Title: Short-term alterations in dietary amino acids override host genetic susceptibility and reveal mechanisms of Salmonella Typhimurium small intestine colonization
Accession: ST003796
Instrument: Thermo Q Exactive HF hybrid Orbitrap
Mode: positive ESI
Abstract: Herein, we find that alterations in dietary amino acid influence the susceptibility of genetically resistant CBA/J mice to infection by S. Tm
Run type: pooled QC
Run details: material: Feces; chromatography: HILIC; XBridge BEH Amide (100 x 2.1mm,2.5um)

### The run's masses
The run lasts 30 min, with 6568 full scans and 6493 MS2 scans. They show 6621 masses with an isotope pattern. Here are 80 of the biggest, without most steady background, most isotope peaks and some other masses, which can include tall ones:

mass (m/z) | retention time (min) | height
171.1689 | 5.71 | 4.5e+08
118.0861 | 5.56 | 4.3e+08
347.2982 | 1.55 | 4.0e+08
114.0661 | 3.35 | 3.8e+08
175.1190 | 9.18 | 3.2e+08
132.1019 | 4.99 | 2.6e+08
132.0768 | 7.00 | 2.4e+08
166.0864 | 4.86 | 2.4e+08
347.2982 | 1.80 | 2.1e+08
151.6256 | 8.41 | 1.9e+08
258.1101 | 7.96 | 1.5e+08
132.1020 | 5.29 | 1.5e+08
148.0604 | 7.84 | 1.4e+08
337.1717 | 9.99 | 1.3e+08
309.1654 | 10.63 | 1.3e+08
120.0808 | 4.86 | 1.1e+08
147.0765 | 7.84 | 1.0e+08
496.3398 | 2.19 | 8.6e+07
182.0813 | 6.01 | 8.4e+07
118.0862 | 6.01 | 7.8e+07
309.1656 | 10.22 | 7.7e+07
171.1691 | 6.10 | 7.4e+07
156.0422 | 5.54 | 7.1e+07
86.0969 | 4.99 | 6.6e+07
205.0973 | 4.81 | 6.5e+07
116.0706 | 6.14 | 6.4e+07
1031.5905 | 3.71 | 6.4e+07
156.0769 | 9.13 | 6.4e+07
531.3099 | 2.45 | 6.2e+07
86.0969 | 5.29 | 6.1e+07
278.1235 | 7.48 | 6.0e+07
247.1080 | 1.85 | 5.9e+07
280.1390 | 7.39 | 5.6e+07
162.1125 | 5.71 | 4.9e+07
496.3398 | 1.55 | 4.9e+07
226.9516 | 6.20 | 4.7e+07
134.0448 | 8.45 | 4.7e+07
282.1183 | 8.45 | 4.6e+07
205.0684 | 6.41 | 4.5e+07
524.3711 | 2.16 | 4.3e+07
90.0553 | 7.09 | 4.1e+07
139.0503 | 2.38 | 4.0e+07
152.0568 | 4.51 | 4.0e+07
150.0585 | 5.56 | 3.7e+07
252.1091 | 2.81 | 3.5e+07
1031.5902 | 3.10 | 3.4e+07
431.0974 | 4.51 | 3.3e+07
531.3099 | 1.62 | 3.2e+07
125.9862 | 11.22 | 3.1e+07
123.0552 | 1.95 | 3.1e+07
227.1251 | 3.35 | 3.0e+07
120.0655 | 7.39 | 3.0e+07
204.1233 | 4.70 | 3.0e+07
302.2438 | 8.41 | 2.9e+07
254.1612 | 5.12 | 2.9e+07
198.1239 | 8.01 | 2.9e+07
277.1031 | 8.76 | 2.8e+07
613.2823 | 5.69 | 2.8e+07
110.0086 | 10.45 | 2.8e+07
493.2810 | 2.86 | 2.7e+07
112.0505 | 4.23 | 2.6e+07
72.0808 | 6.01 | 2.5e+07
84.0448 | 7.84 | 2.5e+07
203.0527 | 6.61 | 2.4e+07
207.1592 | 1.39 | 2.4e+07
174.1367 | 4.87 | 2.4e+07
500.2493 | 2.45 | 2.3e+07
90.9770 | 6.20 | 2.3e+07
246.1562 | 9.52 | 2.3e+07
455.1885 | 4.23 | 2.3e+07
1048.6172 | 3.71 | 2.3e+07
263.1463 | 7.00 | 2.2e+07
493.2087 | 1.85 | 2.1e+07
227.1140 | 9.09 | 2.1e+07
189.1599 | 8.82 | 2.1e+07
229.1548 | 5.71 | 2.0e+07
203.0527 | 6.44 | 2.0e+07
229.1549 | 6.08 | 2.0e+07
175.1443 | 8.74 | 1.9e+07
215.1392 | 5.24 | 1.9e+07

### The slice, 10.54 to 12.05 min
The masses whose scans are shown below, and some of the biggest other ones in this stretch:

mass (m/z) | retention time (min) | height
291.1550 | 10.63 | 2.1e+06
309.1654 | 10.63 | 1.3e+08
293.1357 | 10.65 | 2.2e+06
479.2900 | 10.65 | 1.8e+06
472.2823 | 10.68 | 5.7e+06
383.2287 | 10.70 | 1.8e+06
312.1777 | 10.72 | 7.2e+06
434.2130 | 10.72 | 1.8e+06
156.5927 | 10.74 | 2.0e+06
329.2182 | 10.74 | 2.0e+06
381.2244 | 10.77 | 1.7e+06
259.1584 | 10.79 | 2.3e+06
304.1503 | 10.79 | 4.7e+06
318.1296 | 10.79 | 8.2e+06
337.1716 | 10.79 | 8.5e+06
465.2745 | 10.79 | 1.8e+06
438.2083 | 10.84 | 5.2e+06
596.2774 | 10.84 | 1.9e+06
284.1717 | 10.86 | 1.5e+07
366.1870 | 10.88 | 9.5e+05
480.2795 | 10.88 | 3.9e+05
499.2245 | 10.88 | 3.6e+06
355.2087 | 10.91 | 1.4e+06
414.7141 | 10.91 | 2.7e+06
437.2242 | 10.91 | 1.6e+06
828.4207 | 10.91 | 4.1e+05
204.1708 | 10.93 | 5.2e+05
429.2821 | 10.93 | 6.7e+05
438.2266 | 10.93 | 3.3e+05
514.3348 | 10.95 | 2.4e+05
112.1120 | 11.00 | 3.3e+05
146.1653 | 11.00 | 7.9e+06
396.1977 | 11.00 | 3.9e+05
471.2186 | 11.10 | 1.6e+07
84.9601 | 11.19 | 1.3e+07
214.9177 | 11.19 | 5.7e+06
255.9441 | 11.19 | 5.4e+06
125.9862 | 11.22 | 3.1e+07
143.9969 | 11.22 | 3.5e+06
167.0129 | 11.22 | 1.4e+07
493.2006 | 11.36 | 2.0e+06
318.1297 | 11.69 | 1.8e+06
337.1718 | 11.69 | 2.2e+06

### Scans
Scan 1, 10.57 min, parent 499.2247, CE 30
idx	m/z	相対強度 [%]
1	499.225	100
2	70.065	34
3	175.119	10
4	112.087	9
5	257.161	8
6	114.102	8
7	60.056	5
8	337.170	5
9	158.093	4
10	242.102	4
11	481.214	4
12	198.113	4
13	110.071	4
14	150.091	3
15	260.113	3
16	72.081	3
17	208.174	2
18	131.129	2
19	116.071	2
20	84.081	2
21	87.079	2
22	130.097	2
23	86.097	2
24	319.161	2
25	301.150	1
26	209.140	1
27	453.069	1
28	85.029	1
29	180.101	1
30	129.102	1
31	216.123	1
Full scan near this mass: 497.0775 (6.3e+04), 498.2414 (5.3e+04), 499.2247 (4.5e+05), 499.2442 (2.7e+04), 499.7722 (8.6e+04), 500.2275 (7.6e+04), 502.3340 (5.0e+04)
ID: Fragment formulas: 175.119 C6H15N4O2+, 70.065 C4H8N+. Likely formula C18H34N4O12 ([M+H]+, ion C18H35N4O12+).
Ranked candidates for C18H34N4O12 [M+H]+:
- N2-Maltulosylarginine, N=C(N)NCCCC(NCC1(O)OCC(OC2OC(CO)C(O)C(O)C2O)C(O)C1O)C(=O)O: 10%
- NC(N)=NCCCC(NCC1(O)OCC(O)C(OC2OC(CO)C(O)C(O)C2O)C1O)C(=O)O: 9%
- other: 81%

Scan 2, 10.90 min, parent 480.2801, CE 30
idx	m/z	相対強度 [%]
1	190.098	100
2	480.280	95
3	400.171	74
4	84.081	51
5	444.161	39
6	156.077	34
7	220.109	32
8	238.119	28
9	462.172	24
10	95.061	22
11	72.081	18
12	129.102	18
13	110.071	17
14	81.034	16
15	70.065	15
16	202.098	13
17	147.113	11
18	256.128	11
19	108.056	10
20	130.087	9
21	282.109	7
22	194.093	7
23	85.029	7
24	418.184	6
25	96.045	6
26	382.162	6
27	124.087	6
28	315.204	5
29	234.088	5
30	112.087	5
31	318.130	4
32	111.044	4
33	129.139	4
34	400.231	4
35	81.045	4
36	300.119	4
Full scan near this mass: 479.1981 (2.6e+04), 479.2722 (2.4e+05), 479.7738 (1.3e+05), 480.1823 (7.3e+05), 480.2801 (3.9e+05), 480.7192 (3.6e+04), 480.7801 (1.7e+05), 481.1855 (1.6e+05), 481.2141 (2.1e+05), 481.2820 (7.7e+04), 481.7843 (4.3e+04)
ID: Small ions: 156.077 C6H10N3O2+, 129.102 C6H13N2O+, 95.061 C5H7N2+, 84.081 C5H10N+, 72.081 C4H10N+. Often a marker: 84.081 (lysine or pipecolate immonium); isomers are possible. The spectrum may be mixed.

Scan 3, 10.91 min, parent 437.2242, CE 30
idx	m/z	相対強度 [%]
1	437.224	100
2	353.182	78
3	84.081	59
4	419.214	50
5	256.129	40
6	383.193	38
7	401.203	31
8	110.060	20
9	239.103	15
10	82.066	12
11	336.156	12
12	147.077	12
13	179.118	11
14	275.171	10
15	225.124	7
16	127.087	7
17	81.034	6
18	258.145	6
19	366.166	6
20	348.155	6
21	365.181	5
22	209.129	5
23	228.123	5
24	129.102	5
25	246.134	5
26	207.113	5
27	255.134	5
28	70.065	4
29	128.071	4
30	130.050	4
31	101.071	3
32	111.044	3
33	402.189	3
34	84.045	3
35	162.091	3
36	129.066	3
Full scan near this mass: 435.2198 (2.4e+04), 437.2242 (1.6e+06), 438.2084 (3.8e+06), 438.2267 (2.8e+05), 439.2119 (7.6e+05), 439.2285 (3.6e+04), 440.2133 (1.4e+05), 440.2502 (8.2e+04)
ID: Assigned product ions: 419.214 C17H31N4O8+, 256.129 C11H18N3O4+, 84.081 C5H10N+. Likely formula C17H32N4O9 ([M+H]+, ion C17H33N4O9+). Likely class: Carboxylic acids and derivatives.

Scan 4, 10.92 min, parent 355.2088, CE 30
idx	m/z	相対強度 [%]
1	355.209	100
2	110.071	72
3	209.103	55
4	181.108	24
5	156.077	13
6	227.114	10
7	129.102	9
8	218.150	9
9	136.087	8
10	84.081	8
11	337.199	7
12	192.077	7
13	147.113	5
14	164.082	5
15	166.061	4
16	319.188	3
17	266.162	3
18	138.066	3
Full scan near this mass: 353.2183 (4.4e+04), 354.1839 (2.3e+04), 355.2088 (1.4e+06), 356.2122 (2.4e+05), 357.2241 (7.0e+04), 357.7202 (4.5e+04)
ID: Peaks explained: 209.103 C9H13N4O2+, 181.108 C8H13N4O+, 110.071 C5H8N3+. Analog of glycyl-l-histidyl-l-lysine (NCCCCC(NC(=O)C(Cc1c[nH]cn1)NC(=O)CN)C(=O)O); mass difference +14.0157, +CH2. That gives C15H26N6O4 ([M+H]+). Probably one more CH2 (methylated form or homolog); the site is not known. The scaffold is a hypothesis.

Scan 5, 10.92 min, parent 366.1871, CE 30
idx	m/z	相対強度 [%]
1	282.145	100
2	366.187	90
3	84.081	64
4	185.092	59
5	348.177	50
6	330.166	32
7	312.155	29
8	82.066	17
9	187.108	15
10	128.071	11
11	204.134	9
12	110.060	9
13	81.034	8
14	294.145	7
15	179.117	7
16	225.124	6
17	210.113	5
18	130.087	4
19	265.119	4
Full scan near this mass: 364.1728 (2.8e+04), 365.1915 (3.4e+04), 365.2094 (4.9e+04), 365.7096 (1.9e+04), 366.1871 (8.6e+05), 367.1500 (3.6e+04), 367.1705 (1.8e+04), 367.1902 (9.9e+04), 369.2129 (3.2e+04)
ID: Likely formula C14H27N3O8 ([M+H]+, ion C14H28N3O8+). Likely class: Carboxylic acids and derivatives.
Ranked candidates for C14H27N3O8 [M+H]+:
- NC(CCCCNCC(=O)C(O)C(O)C(O)CO)C(=O)NCC(=O)O (in silico): 10%
- NCC(=O)NC(CCCCNCC(=O)C(O)C(O)C(O)CO)C(=O)O (in silico): 4%
- other: 86%

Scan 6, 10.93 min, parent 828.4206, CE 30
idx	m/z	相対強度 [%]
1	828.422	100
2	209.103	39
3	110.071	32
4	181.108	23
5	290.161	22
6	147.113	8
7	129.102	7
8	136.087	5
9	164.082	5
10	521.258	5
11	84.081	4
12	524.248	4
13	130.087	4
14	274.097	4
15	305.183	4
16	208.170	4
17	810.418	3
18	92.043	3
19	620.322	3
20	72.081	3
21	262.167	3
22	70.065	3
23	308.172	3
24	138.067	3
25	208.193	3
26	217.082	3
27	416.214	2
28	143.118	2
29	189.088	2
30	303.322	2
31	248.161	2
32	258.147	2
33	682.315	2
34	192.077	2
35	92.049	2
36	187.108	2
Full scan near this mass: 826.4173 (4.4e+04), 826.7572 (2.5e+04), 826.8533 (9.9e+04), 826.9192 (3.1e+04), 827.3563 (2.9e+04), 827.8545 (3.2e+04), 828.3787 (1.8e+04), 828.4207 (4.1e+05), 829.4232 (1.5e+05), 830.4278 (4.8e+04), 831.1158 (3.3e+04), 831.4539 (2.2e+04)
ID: Small ions: 147.113 C6H15N2O2+, 136.087 C7H10N3+, 129.102 C6H13N2O+, 110.071 C5H8N3+, 84.081 C5H10N+. Often a marker: 110.071 (histidine immonium); isomers are possible.

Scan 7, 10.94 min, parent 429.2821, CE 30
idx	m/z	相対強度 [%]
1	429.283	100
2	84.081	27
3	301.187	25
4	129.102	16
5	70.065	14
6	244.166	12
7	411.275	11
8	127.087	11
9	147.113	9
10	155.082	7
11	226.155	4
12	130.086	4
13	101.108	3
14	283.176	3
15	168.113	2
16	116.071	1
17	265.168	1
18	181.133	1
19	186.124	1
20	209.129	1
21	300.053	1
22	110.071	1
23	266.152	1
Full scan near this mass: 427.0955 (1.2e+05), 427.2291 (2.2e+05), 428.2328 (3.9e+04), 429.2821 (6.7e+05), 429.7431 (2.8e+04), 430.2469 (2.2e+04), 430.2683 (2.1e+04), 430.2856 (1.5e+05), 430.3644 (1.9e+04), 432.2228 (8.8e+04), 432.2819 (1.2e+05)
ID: Fragment formulas: 301.187 C13H25N4O4+, 129.102 C6H13N2O+, 84.081 C5H10N+, 70.065 C4H8N+. Likely formula C19H36N6O5 ([M+H]+, ion C19H37N6O5+). Likely class: Polypeptides.
Ranked candidates for C19H36N6O5 [M+H]+:
- NCCCCC(N)C(=O)NCC(=O)N1CCCC1C(=O)NC(CCCCN)C(=O)O (in silico): 17%
- other: 83%

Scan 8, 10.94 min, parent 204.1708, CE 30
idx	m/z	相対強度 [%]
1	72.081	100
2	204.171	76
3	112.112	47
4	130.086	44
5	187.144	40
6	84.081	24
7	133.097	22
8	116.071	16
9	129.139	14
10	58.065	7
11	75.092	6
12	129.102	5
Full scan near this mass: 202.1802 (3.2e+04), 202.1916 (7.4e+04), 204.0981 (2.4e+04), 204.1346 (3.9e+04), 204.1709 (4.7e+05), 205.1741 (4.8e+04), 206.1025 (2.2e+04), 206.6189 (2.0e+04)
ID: Fragment formulas: 187.144 C9H19N2O2+, 133.097 C5H13N2O2+, 130.086 C6H12NO2+, 112.112 C7H14N+, 84.081 C5H10N+, 72.081 C4H10N+. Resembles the [M+H]+ spectrum of 3-hydroxypropionyl spermidine (NCCCNCCCCNC(=O)CCO, m/z 218.1863); the precursor differs by -CH2. Formula C9H21N3O2, [M+H]+. Suggests one CH2 fewer (demethylated form or lower homolog). The link is tentative.

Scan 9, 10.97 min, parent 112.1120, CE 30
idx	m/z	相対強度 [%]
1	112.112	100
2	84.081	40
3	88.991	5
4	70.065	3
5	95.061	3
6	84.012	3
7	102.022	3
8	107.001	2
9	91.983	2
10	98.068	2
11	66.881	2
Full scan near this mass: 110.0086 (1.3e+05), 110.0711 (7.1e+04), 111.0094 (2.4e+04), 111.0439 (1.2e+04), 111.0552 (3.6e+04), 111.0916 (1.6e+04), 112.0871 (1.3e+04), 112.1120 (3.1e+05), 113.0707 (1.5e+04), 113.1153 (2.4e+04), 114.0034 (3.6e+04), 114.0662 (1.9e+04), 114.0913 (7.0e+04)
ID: Comes out with scan 8, which has this ion among its fragments, so it may be a piece broken off in the ion source. Going by this scan only: Peaks explained: 84.081 C5H10N+, 70.065 C4H8N+. Composition C7H14N+; not identified further. May be an in-source fragment.

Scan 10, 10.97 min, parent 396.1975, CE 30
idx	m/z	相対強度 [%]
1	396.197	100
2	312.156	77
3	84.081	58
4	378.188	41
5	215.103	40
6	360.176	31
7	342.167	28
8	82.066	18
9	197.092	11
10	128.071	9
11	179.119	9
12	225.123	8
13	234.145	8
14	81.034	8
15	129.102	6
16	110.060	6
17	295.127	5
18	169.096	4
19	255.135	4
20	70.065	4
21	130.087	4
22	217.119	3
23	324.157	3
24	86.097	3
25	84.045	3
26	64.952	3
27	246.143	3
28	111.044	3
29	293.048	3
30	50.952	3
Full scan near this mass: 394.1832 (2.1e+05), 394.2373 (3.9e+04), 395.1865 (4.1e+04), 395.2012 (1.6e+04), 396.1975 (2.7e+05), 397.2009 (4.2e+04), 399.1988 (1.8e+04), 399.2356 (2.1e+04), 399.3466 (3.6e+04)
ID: Fragment formulas: 378.188 C15H28N3O8+, 312.156 C14H22N3O5+, 84.081 C5H10N+. Likely formula C15H29N3O9 ([M+H]+, ion C15H30N3O9+). Likely class: Carboxylic acids and derivatives.

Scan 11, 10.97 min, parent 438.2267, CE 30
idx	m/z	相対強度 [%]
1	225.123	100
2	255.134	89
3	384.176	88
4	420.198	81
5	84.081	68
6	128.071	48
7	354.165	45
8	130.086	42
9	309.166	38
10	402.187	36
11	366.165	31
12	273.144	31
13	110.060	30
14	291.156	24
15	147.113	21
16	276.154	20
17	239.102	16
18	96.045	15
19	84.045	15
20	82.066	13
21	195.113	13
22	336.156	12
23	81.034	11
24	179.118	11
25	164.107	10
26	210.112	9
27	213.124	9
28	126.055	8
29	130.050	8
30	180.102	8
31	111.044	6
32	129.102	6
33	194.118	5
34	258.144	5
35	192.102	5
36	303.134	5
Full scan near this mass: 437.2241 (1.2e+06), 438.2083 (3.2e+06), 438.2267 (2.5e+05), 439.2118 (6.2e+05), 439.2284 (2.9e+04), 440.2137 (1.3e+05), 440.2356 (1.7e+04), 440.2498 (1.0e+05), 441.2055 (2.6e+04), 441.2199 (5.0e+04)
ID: Likely formula C17H32N4O9 ([M+H]+, ion C17H33N4O9+). Likely class: Carboxylic acids and derivatives. What was isolated is the M+1 isotope of that ion. The spectrum may be mixed.

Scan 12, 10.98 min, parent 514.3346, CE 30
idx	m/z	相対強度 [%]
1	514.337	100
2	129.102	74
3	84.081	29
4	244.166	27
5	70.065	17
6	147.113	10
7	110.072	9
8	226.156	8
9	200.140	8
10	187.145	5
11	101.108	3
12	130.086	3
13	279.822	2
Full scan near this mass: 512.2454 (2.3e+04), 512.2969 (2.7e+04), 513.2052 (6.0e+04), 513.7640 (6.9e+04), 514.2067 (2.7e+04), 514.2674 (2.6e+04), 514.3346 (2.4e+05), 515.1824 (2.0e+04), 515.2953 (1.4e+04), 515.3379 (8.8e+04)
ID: Small ions: 147.113 C6H15N2O2+, 129.102 C6H13N2O+, 110.072 C5H8N3+, 70.065 C4H8N+. Often a marker: 70.065 (proline immonium); isomers are possible.

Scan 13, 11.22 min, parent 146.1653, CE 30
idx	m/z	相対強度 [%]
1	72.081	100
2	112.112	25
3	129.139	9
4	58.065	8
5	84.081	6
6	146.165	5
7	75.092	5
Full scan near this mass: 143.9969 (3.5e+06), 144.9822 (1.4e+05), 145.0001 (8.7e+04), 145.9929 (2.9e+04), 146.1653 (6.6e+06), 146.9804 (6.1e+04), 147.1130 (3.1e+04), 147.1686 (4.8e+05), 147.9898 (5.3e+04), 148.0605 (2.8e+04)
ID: Fragment formulas: 129.139 C7H17N2+, 72.081 C4H10N+. Putatively spermidine (C7H19N3, [M+H]+): NCCCCNCCCN A positional isomer or stereoisomer could give the same spectrum. Belongs to Organic nitrogen compounds > Organonitrogen compounds.

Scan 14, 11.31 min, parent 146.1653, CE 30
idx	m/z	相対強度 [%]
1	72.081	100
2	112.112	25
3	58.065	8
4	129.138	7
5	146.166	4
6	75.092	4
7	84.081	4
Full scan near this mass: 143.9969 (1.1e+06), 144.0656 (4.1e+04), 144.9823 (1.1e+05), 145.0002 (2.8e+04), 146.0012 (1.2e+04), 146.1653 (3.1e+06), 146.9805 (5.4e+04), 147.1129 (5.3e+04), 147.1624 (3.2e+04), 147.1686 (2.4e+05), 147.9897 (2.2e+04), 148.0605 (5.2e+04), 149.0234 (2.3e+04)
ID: Fragments: 129.138 C7H17N2+, 75.092 C3H11N2+, 72.081 C4H10N+, 58.065 C3H8N+. [M+H]+ of spermidine (C7H19N3); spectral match. NCCCCNCCCN. (Organic nitrogen compounds > Organonitrogen compounds)

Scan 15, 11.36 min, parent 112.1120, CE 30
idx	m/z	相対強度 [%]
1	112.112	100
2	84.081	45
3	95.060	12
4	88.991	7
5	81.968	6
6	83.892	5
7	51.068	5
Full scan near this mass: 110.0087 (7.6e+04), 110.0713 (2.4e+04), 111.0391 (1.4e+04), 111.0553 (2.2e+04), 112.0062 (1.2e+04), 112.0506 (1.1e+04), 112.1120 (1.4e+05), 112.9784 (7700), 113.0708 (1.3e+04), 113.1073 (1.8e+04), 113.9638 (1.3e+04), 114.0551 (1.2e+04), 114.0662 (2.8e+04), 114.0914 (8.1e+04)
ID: This mass peaks at the same time as that of scan 8, which has this ion among its fragments, so it may be a piece formed before the scan. Without that clue: Composition C7H14N+; not identified further. May be an in-source fragment.

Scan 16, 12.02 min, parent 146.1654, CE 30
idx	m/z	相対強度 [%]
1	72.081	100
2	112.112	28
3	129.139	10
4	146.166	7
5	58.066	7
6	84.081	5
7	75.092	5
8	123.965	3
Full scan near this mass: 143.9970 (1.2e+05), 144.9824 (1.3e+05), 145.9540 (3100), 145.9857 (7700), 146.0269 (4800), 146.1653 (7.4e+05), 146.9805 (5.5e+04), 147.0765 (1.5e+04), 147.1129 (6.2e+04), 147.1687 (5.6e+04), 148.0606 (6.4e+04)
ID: Losses: H3N (ammonia) to 129.139. [M+H]+ of spermidine (C7H19N3); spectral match. N(CCCN)CCCCN. (Organonitrogen compounds)

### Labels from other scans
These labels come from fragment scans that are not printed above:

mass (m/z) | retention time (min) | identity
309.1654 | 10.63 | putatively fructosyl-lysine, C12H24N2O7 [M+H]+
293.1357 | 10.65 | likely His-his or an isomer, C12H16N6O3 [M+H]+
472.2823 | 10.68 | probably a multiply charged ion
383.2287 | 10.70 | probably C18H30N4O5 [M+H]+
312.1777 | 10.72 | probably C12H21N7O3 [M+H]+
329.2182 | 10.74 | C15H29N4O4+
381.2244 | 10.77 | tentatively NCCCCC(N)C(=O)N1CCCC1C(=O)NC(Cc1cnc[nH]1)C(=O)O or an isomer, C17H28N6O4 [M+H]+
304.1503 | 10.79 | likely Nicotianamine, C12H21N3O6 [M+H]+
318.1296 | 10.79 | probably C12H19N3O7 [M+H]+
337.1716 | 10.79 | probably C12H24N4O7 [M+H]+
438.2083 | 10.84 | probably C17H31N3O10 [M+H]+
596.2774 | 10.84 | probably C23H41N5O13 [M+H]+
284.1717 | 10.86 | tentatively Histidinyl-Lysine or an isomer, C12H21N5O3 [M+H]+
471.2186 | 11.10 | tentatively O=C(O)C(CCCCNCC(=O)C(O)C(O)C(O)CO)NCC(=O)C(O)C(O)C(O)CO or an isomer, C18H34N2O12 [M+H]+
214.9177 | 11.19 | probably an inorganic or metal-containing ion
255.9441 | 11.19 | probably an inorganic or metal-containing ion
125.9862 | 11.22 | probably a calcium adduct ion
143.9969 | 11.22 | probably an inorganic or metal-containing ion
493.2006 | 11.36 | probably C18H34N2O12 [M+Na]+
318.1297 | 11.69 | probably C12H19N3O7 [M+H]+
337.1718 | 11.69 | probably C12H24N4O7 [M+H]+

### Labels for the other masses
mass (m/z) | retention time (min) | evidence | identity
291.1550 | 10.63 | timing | probably [M+H-H2O]+ of the molecule that gives 309.1654 (putatively fructosyl-lysine)
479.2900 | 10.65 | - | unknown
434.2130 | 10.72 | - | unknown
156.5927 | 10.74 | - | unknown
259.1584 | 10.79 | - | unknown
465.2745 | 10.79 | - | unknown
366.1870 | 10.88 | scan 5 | probably C14H27N3O8 [M+H]+
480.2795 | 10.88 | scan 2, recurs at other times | unknown (perhaps background, or a peak's tail)
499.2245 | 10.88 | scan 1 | probably C18H34N4O12 [M+H]+
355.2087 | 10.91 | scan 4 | probably C15H26N6O4 [M+H]+
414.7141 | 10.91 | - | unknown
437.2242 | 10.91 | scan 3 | probably C17H32N4O9 [M+H]+
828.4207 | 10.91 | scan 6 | unknown
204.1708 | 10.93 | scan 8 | probably C9H21N3O2 [M+H]+
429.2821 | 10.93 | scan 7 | probably C19H36N6O5 [M+H]+
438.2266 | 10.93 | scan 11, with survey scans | probably an isotope peak of 437.2242
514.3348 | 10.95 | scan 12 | unknown
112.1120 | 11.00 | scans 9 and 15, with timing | C7H14N+, probably an in-source fragment of the molecule that gives 204.1708 (C9H21N3O2)
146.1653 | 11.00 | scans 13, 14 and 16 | putatively spermidine, C7H19N3 [M+H]+
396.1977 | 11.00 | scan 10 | probably C15H29N3O9 [M+H]+
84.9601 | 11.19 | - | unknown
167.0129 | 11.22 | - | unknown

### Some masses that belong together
- At 10.63 min, 2 masses probably come from one molecule, putatively fructosyl-lysine (C12H24N2O7): 309.1654 [M+H]+ and 291.1550 [M+H-H2O]+.
- At 10.93 min, 2 masses probably come from one molecule, C9H21N3O2: 204.1708 [M+H]+ and 112.1120 fragment.